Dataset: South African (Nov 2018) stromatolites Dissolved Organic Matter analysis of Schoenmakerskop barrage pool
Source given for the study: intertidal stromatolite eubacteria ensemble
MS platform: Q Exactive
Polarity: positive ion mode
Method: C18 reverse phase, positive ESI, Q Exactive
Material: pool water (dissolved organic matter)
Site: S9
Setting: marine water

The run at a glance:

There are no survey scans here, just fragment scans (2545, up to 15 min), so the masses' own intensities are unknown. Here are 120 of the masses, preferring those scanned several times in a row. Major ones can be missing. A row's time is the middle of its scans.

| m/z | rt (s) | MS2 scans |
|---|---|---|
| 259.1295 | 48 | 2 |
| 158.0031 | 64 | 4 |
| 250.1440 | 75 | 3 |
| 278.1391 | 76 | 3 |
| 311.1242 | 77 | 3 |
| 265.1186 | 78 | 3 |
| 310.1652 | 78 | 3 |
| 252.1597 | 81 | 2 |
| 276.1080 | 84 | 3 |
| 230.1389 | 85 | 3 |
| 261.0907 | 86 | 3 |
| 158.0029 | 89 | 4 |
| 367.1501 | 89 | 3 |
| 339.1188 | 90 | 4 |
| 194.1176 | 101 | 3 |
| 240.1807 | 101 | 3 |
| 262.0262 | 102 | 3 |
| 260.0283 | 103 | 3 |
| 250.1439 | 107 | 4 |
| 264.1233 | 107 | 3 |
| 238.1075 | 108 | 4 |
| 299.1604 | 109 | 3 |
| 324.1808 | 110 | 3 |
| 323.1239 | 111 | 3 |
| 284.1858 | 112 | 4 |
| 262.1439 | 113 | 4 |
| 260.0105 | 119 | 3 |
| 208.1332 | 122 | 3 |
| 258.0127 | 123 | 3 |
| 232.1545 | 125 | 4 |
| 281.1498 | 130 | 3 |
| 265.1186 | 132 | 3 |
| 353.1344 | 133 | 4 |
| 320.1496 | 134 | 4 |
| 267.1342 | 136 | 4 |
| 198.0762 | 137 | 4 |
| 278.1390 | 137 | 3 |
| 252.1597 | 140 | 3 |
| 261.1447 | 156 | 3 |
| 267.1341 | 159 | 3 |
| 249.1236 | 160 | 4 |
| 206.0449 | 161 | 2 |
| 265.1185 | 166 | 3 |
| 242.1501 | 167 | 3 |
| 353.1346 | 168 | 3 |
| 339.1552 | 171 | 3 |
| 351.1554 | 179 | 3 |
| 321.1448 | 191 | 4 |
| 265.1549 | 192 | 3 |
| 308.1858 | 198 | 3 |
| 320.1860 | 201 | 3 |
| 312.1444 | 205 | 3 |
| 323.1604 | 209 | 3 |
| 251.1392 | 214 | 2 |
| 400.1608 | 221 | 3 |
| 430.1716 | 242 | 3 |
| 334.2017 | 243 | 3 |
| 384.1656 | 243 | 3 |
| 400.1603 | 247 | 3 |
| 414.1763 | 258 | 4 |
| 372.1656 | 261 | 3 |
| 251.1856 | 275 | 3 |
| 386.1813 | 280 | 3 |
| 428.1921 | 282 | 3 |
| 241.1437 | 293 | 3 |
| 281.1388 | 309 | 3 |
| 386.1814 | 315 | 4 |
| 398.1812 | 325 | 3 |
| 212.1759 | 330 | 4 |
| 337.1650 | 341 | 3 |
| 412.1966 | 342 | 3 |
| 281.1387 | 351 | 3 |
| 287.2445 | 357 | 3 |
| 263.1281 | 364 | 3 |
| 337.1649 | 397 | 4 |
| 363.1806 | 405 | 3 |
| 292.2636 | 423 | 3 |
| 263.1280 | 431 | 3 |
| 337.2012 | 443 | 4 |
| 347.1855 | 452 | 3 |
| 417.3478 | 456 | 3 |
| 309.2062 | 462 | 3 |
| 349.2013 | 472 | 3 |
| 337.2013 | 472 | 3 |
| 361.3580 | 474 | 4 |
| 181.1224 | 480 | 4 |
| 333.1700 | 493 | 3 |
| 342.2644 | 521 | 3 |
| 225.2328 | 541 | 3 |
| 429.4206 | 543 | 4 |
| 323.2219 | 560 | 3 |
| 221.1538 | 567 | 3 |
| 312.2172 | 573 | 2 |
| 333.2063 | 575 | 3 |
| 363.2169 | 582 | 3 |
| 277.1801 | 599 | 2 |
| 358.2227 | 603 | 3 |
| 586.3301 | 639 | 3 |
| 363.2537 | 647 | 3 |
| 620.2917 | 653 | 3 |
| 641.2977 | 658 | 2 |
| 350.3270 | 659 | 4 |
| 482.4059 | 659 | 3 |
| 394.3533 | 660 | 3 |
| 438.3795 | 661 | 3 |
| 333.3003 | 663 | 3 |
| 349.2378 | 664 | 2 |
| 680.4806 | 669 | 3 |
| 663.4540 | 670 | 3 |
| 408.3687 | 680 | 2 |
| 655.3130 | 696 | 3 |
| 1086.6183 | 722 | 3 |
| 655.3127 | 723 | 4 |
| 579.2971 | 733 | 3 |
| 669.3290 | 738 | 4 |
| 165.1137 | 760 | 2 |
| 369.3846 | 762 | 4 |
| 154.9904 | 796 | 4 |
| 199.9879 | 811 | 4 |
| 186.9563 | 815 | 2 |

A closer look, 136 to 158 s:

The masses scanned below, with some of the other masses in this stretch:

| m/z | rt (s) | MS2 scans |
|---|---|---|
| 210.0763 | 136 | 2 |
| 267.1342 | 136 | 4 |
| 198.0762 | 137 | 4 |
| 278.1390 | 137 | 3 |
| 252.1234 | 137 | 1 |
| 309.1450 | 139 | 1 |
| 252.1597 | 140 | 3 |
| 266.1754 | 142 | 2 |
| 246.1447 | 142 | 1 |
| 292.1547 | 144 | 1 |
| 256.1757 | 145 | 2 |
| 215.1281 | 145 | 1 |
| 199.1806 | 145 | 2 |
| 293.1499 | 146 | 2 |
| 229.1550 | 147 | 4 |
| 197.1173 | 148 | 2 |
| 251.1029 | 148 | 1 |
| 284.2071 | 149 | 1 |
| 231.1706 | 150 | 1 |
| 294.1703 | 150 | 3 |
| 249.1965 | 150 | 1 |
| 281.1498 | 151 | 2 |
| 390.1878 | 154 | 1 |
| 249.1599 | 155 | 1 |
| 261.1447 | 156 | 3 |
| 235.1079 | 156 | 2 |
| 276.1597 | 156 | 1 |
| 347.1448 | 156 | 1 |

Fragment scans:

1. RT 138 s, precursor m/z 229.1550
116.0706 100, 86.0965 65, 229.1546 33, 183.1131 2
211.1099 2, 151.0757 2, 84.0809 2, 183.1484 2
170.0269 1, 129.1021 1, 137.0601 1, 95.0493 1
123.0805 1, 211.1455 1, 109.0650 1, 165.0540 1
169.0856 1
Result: Tentatively H-Ile-Pro-OH, CCC(C)C(N)C(=O)N1CCCC1C(=O)O or a related isomer (C11H20N2O3, [M+H]+). Class: Carboxylic acids and derivatives.
Annotated peaks: 86.0965 = C5H12N+; 116.0706 = C5H10NO2+; 229.1546 = C11H21N2O3+ precursor
Ranked candidates for C11H20N2O3 [M+H]+: H-Ile-Pro-OH, CCC(C)C(N)C(=O)N1CCCC1C(=O)O, p=18%; Leucylproline, CC(C)CC(N)C(=O)N1CCCC1C(=O)O, p=14%; something else, p=68%

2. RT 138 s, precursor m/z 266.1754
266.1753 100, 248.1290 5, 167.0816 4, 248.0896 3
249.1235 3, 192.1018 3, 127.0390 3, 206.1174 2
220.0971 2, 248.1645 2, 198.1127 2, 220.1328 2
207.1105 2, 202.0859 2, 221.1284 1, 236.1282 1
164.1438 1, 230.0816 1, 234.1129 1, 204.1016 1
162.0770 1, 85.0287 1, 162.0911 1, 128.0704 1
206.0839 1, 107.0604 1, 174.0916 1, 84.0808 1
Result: The ion is C15H24NO3+. A better scan would help confirm this.
Annotated peaks: 84.0808 = C5H10N+; 85.0287 = C4H5O2+; 127.0390 = C6H7O3+; 128.0704 = C6H10NO2+; 162.0911 = C10H12NO+; 164.1438 = C11H18N+; 192.1018 = C11H14NO2+ (loss of C4H10O); 198.1127 = C10H16NO3+ (loss of C5H8); 204.1016 = C12H14NO2+; 206.1174 = C12H16NO2+ (loss of C3H8O); 220.1328 = C13H18NO2+ (loss of C2H6O); 236.1282 = C13H18NO3+ (loss of C2H6); 248.1645 = C15H22NO2+ (loss of H2O); 266.1753 = C15H24NO3+ precursor

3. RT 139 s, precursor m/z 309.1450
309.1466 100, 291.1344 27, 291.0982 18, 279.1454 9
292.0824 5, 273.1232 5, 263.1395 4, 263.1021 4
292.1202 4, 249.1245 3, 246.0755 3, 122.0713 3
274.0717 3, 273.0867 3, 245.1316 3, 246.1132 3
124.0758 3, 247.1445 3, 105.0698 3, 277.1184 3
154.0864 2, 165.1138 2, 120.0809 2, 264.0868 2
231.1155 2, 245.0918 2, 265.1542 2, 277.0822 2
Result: Precursor loses H2O to 291.1344, 2 H2O to 273.1232, CH2O2 to 263.1395, C2H6O to 263.1021. Small ions: 165.1138 C8H13N4+, 154.0864 C8H12NO2+, 124.0758 C7H10NO+, 122.0713 C6H8N3+, 120.0809 C8H10N+, 105.0698 C8H9+.

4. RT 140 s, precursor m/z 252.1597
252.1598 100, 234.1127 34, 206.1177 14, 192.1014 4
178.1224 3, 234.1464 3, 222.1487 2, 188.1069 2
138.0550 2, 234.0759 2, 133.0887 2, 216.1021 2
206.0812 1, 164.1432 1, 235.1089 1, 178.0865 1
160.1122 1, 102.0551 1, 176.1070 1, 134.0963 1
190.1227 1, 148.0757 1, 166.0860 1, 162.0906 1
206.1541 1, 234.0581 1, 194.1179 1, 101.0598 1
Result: Tentative composition C14H22NO3+.

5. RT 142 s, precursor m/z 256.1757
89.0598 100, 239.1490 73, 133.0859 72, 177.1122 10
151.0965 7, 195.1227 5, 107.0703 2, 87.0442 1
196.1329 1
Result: Best structure, with high confidence: pentaethylene glycol, OCCOCCOCCOCCOCCO (C10H22O6, [M+NH4]+).
Annotated peaks: 89.0598 = C4H9O2+; 133.0859 = C6H13O3+; 151.0965 = C6H15O4+; 177.1122 = C8H17O4+; 195.1227 = C8H19O5+ (loss of C2H7NO); 239.1490 = C10H23O6+ (loss of NH3)
Ranked candidates for C10H22O6 [M+NH4]+: pentaethylene glycol, OCCOCCOCCOCCOCCO, p=91%; something else, p=9%

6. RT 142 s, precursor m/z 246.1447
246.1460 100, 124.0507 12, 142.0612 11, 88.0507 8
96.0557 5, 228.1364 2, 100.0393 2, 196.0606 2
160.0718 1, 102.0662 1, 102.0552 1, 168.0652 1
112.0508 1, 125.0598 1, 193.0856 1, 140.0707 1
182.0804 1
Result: Tentative composition C10H20N3O4+. This ion alone may not settle the call.
Annotated peaks: 96.0557 = C4H6N3+; 100.0393 = C4H6NO2+; 102.0552 = C4H8NO2+; 102.0662 = C3H8N3O+; 112.0508 = C4H6N3O+; 124.0507 = C5H6N3O+; 125.0598 = C7H9O2+; 140.0707 = C7H10NO2+; 142.0612 = C5H8N3O2+; 160.0718 = C5H10N3O3+ (loss of C5H10O); 168.0652 = C8H10NO3+; 182.0804 = C9H12NO3+; 246.1460 = C10H20N3O4+ precursor

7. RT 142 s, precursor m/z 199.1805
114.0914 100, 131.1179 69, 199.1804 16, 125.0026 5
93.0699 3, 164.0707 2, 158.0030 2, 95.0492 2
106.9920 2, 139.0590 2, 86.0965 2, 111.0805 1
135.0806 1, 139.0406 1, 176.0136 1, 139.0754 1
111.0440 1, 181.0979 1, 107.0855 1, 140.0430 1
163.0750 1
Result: Ion C11H23N2O+, likely [M+H]+ of C11H22N2O; structure open.
Annotated peaks: 114.0914 = C6H12NO+ (loss of C5H11N); 131.1179 = C6H15N2O+ (loss of C5H8); 199.1804 = C11H23N2O+ precursor
Ranked candidates for C11H22N2O [M+H]+: CC(=O)NCCCCNC1CCCC1, p=16%; something else, p=84%

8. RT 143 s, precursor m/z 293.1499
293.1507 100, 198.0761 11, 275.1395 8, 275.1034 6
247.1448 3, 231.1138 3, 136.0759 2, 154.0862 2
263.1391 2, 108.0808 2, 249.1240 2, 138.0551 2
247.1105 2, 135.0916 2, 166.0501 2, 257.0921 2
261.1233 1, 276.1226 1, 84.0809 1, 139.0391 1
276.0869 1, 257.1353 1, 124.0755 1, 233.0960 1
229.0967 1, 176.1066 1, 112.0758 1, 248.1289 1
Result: Tentative composition C15H21N2O4+.
Annotated peaks: 84.0809 = C5H10N+; 108.0808 = C7H10N+; 112.0758 = C6H10NO+; 124.0755 = C7H10NO+; 135.0916 = C8H11N2+; 136.0759 = C8H10NO+; 138.0551 = C7H8NO2+; 139.0391 = C7H7O3+; 154.0862 = C8H12NO2+; 166.0501 = C8H8NO3+; 176.1066 = C11H14NO+; 198.0761 = C9H12NO4+ (loss of C6H9N); 229.0967 = C13H13N2O2+; 231.1138 = C13H15N2O2+ (loss of C2H6O2); 247.1448 = C14H19N2O2+ (loss of CH2O2); 248.1289 = C14H18NO3+ (loss of CH3NO); 249.1240 = C13H17N2O3+ (loss of C2H4O); 261.1233 = C14H17N2O3+ (loss of CH4O); 263.1391 = C14H19N2O3+ (loss of CH2O); 275.1395 = C15H19N2O3+ (loss of H2O); 276.1226 = C15H18NO4+ (loss of NH3); 293.1507 = C15H21N2O4+ precursor

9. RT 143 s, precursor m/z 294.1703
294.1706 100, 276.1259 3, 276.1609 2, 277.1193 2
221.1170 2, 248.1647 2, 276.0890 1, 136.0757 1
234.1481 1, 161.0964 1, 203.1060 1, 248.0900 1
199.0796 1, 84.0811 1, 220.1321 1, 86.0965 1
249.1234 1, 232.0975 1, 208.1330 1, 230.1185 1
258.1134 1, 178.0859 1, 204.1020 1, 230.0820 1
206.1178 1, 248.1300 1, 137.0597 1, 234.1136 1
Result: Tentative composition C16H24NO4+.
Annotated peaks: 84.0811 = C5H10N+; 86.0965 = C5H12N+; 136.0757 = C8H10NO+; 137.0597 = C8H9O2+; 161.0964 = C11H13O+; 178.0859 = C10H12NO2+; 203.1060 = C13H15O2+ (loss of C3H9NO2); 204.1020 = C12H14NO2+ (loss of C4H10O2); 206.1178 = C12H16NO2+ (loss of C4H8O2); 208.1330 = C12H18NO2+ (loss of C4H6O2); 221.1170 = C13H17O3+ (loss of C3H7NO); 230.1185 = C14H16NO2+; 232.0975 = C13H14NO3+; 234.1481 = C14H20NO2+ (loss of C2H4O2); 248.1647 = C15H22NO2+ (loss of CH2O2); 294.1706 = C16H24NO4+ precursor

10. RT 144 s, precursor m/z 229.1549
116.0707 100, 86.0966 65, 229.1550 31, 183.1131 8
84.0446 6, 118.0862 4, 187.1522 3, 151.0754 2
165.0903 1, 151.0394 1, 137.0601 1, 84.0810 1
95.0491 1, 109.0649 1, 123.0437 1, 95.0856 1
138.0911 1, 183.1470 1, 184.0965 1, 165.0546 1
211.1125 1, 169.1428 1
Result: Tentatively H-Ile-Pro-OH, CCC(C)C(N)C(=O)N1CCCC1C(=O)O or a related isomer (C11H20N2O3, [M+H]+). Class: Carboxylic acids and derivatives.
Annotated peaks: 84.0446 = C4H6NO+; 86.0966 = C5H12N+; 116.0707 = C5H10NO2+; 118.0862 = C5H12NO2+; 183.1131 = C9H15N2O2+ (loss of C2H6O); 229.1550 = C11H21N2O3+ precursor
Ranked candidates for C11H20N2O3 [M+H]+: H-Ile-Pro-OH, CCC(C)C(N)C(=O)N1CCCC1C(=O)O, p=18%; Leucylproline, CC(C)CC(N)C(=O)N1CCCC1C(=O)O, p=14%; something else, p=68%

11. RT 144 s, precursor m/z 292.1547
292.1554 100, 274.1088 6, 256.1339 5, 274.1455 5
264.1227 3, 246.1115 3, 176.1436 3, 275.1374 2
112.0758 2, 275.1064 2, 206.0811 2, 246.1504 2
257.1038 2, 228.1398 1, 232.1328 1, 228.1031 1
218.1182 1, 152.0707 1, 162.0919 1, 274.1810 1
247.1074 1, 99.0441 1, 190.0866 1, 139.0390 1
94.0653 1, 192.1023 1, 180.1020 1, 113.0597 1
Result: The ion is C16H22NO4+.
Annotated peaks: 94.0653 = C6H8N+; 99.0441 = C5H7O2+; 112.0758 = C6H10NO+; 113.0597 = C6H9O2+; 139.0390 = C7H7O3+; 152.0707 = C8H10NO2+; 162.0919 = C10H12NO+; 176.1436 = C12H18N+; 180.1020 = C10H14NO2+; 190.0866 = C11H12NO2+; 192.1023 = C11H14NO2+; 206.0811 = C11H12NO3+ (loss of C5H10O); 218.1182 = C13H16NO2+ (loss of C3H6O2); 232.1328 = C14H18NO2+ (loss of C2H4O2); 246.1115 = C14H16NO3+ (loss of C2H6O); 256.1339 = C16H18NO2+ (loss of 2 H2O); 264.1227 = C14H18NO4+ (loss of C2H4); 292.1554 = C16H22NO4+ precursor

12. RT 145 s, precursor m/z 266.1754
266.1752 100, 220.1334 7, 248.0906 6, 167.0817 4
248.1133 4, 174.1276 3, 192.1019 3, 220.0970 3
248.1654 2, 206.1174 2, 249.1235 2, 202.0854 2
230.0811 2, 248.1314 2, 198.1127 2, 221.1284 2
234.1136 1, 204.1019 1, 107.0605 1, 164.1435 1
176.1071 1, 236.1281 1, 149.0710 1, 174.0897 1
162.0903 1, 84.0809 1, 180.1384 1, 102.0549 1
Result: The ion is C15H24NO3+.

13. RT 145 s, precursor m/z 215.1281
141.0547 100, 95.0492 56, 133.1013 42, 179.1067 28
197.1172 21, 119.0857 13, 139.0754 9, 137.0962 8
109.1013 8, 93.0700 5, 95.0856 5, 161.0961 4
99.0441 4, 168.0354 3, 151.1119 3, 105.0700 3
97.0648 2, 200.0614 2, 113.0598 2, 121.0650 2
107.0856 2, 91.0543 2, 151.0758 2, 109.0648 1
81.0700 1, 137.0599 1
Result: Ion C11H19O4+, likely [M+H]+ of C11H18O4; structure open.
Annotated peaks: 93.0700 = C7H9+; 95.0492 = C6H7O+; 95.0856 = C7H11+; 109.1013 = C8H13+; 119.0857 = C9H11+; 133.1013 = C10H13+; 137.0962 = C9H13O+ (loss of C2H6O3); 139.0754 = C8H11O2+ (loss of C3H8O2); 141.0547 = C7H9O3+ (loss of C4H10O); 161.0961 = C11H13O+ (loss of 3 H2O); 179.1067 = C11H15O2+ (loss of 2 H2O); 197.1172 = C11H17O3+ (loss of H2O)

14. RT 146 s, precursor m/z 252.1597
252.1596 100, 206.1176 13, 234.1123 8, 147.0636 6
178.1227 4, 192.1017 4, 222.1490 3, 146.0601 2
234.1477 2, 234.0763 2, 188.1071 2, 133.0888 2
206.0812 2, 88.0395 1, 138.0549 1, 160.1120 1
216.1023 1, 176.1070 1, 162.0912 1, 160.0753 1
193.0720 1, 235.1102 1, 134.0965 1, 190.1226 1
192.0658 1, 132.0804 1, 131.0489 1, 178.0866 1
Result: Tentative composition C14H22NO3+.
Annotated peaks: 88.0395 = C3H6NO2+; 131.0489 = C9H7O+; 132.0804 = C9H10N+; 134.0965 = C9H12N+; 138.0549 = C7H8NO2+; 160.1120 = C11H14N+ (loss of C3H8O3); 162.0912 = C10H12NO+ (loss of C4H10O2); 176.1070 = C11H14NO+ (loss of C3H8O2); 178.0866 = C10H12NO2+ (loss of C4H10O); 178.1227 = C11H16NO+ (loss of C3H6O2); 188.1071 = C12H14NO+; 190.1226 = C12H16NO+ (loss of C2H6O2); 192.1017 = C11H14NO2+ (loss of C3H8O); 206.1176 = C12H16NO2+ (loss of C2H6O); 222.1490 = C13H20NO2+ (loss of CH2O); 252.1596 = C14H22NO3+ precursor

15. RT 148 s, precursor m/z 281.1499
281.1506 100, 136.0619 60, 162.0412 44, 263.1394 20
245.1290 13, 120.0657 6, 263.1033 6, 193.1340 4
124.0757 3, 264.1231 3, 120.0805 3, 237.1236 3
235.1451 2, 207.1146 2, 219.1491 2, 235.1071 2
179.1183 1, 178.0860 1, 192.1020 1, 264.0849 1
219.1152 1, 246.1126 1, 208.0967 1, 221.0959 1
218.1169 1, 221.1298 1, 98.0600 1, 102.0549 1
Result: Tentative composition C14H21N2O4+.

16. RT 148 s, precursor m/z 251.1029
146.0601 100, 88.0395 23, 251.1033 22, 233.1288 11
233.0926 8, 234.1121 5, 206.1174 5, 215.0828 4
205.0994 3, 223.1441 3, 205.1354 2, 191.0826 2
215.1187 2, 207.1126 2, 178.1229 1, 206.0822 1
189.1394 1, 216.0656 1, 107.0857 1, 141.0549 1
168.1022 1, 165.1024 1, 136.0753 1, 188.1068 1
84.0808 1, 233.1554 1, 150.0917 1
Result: Ion C12H15N2O4+, likely [M+H]+ of C12H14N2O4; structure open.
Annotated peaks: 88.0395 = C3H6NO2+; 146.0601 = C9H8NO+; 233.0926 = C12H13N2O3+ (loss of H2O); 251.1033 = C12H15N2O4+ precursor
Ranked candidates for C12H14N2O4 [M+H]+: COC(=O)C(N)CC1(O)C(=O)Nc2ccccc21 (in silico), p=10%; something else, p=90%

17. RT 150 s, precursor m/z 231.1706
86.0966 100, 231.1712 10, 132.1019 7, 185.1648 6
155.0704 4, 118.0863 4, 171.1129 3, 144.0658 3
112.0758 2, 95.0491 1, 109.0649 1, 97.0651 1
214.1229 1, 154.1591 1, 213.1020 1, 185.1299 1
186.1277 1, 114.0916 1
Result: Tentatively H-Ile-Val-OH, CCC(C)C(N)C(=O)NC(C(=O)O)C(C)C or a related isomer (C11H22N2O3, [M+H]+). Class: Carboxylic acids and derivatives.
Annotated peaks: 86.0966 = C5H12N+; 132.1019 = C6H14NO2+ (loss of C5H9NO); 185.1648 = C10H21N2O+ (loss of CH2O2); 231.1712 = C11H23N2O3+ precursor

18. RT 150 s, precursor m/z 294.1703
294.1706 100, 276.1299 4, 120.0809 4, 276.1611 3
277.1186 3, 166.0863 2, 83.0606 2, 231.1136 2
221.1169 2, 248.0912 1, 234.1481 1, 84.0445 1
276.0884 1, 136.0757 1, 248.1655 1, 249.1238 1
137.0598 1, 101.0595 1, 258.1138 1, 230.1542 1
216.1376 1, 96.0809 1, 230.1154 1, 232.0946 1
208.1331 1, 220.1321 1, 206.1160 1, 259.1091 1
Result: Tentative composition C16H24NO4+. A better scan would help confirm this.

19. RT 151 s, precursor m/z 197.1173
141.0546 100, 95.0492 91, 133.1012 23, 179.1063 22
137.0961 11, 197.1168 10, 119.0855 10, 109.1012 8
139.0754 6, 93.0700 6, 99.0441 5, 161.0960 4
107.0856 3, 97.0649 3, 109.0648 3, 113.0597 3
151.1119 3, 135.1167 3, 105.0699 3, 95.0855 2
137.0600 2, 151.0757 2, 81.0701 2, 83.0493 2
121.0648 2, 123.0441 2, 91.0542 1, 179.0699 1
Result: The ion is C11H17O3+.
Annotated peaks: 93.0700 = C7H9+; 95.0492 = C6H7O+; 99.0441 = C5H7O2+ (loss of C6H10O); 109.1012 = C8H13+ (loss of C3H4O3); 119.0855 = C9H11+ (loss of C2H6O3); 133.1012 = C10H13+ (loss of CH2O2 + H2O); 137.0961 = C9H13O+ (loss of C2H4O2); 139.0754 = C8H11O2+ (loss of C3H6O); 141.0546 = C7H9O3+ (loss of C4H8); 161.0960 = C11H13O+ (loss of 2 H2O); 179.1063 = C11H15O2+ (loss of H2O); 197.1168 = C11H17O3+ precursor

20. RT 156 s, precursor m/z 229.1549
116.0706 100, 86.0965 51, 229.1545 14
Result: Ion C11H21N2O3+, likely [M+H]+ of C11H20N2O3; structure open. Class: Carboxylic acids and derivatives.
Annotated peaks: 86.0965 = C5H12N+; 116.0706 = C5H10NO2+; 229.1545 = C11H21N2O3+ precursor
Ranked candidates for C11H20N2O3 [M+H]+: H-Ile-Pro-OH, CCC(C)C(N)C(=O)N1CCCC1C(=O)O, p=29%; Leucylproline, CC(C)CC(N)C(=O)N1CCCC1C(=O)O, p=17%; something else, p=54%

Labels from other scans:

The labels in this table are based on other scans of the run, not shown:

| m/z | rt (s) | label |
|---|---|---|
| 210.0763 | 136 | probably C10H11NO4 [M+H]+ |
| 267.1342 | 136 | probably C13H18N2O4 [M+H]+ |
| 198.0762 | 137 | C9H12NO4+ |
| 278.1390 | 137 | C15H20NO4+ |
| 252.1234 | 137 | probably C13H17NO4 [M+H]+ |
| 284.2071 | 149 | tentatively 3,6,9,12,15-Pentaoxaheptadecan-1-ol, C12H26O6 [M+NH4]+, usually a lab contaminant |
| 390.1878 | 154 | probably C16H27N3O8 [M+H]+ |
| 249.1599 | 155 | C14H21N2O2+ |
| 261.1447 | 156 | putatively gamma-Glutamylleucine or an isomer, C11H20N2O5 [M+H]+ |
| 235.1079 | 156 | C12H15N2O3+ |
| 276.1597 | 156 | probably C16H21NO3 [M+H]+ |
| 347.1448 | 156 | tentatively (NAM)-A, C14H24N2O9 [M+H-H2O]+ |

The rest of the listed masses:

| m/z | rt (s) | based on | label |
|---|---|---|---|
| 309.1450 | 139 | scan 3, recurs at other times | unlabelled (perhaps background, or a peak's tail) |
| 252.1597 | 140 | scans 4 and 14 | tentatively C14H22NO3+ |
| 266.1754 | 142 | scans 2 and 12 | probably C15H24NO3+ |
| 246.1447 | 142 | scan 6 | tentatively C10H20N3O4+ |
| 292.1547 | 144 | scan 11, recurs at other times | C16H22NO4+ (perhaps background, or a peak's tail) |
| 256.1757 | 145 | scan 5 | pentaethylene glycol, C10H22O6 [M+NH4]+, usually a lab contaminant |
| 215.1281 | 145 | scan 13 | probably C11H18O4 [M+H]+ |
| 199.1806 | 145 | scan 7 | probably C11H22N2O [M+H]+ |
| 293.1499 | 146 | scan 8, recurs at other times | tentatively C15H21N2O4+ (perhaps background, or a peak's tail) |
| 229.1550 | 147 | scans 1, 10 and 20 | tentatively H-Ile-Pro-OH or an isomer, C11H20N2O3 [M+H]+ |
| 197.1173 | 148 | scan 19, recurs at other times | C11H17O3+ (perhaps background, or a peak's tail) |
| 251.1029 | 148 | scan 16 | probably C12H14N2O4 [M+H]+ |
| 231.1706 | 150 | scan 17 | tentatively H-Ile-Val-OH or an isomer, C11H22N2O3 [M+H]+ |
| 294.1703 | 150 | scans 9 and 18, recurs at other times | tentatively C16H24NO4+ (perhaps background, or a peak's tail) |
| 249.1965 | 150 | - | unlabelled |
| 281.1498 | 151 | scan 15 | tentatively C14H21N2O4+ |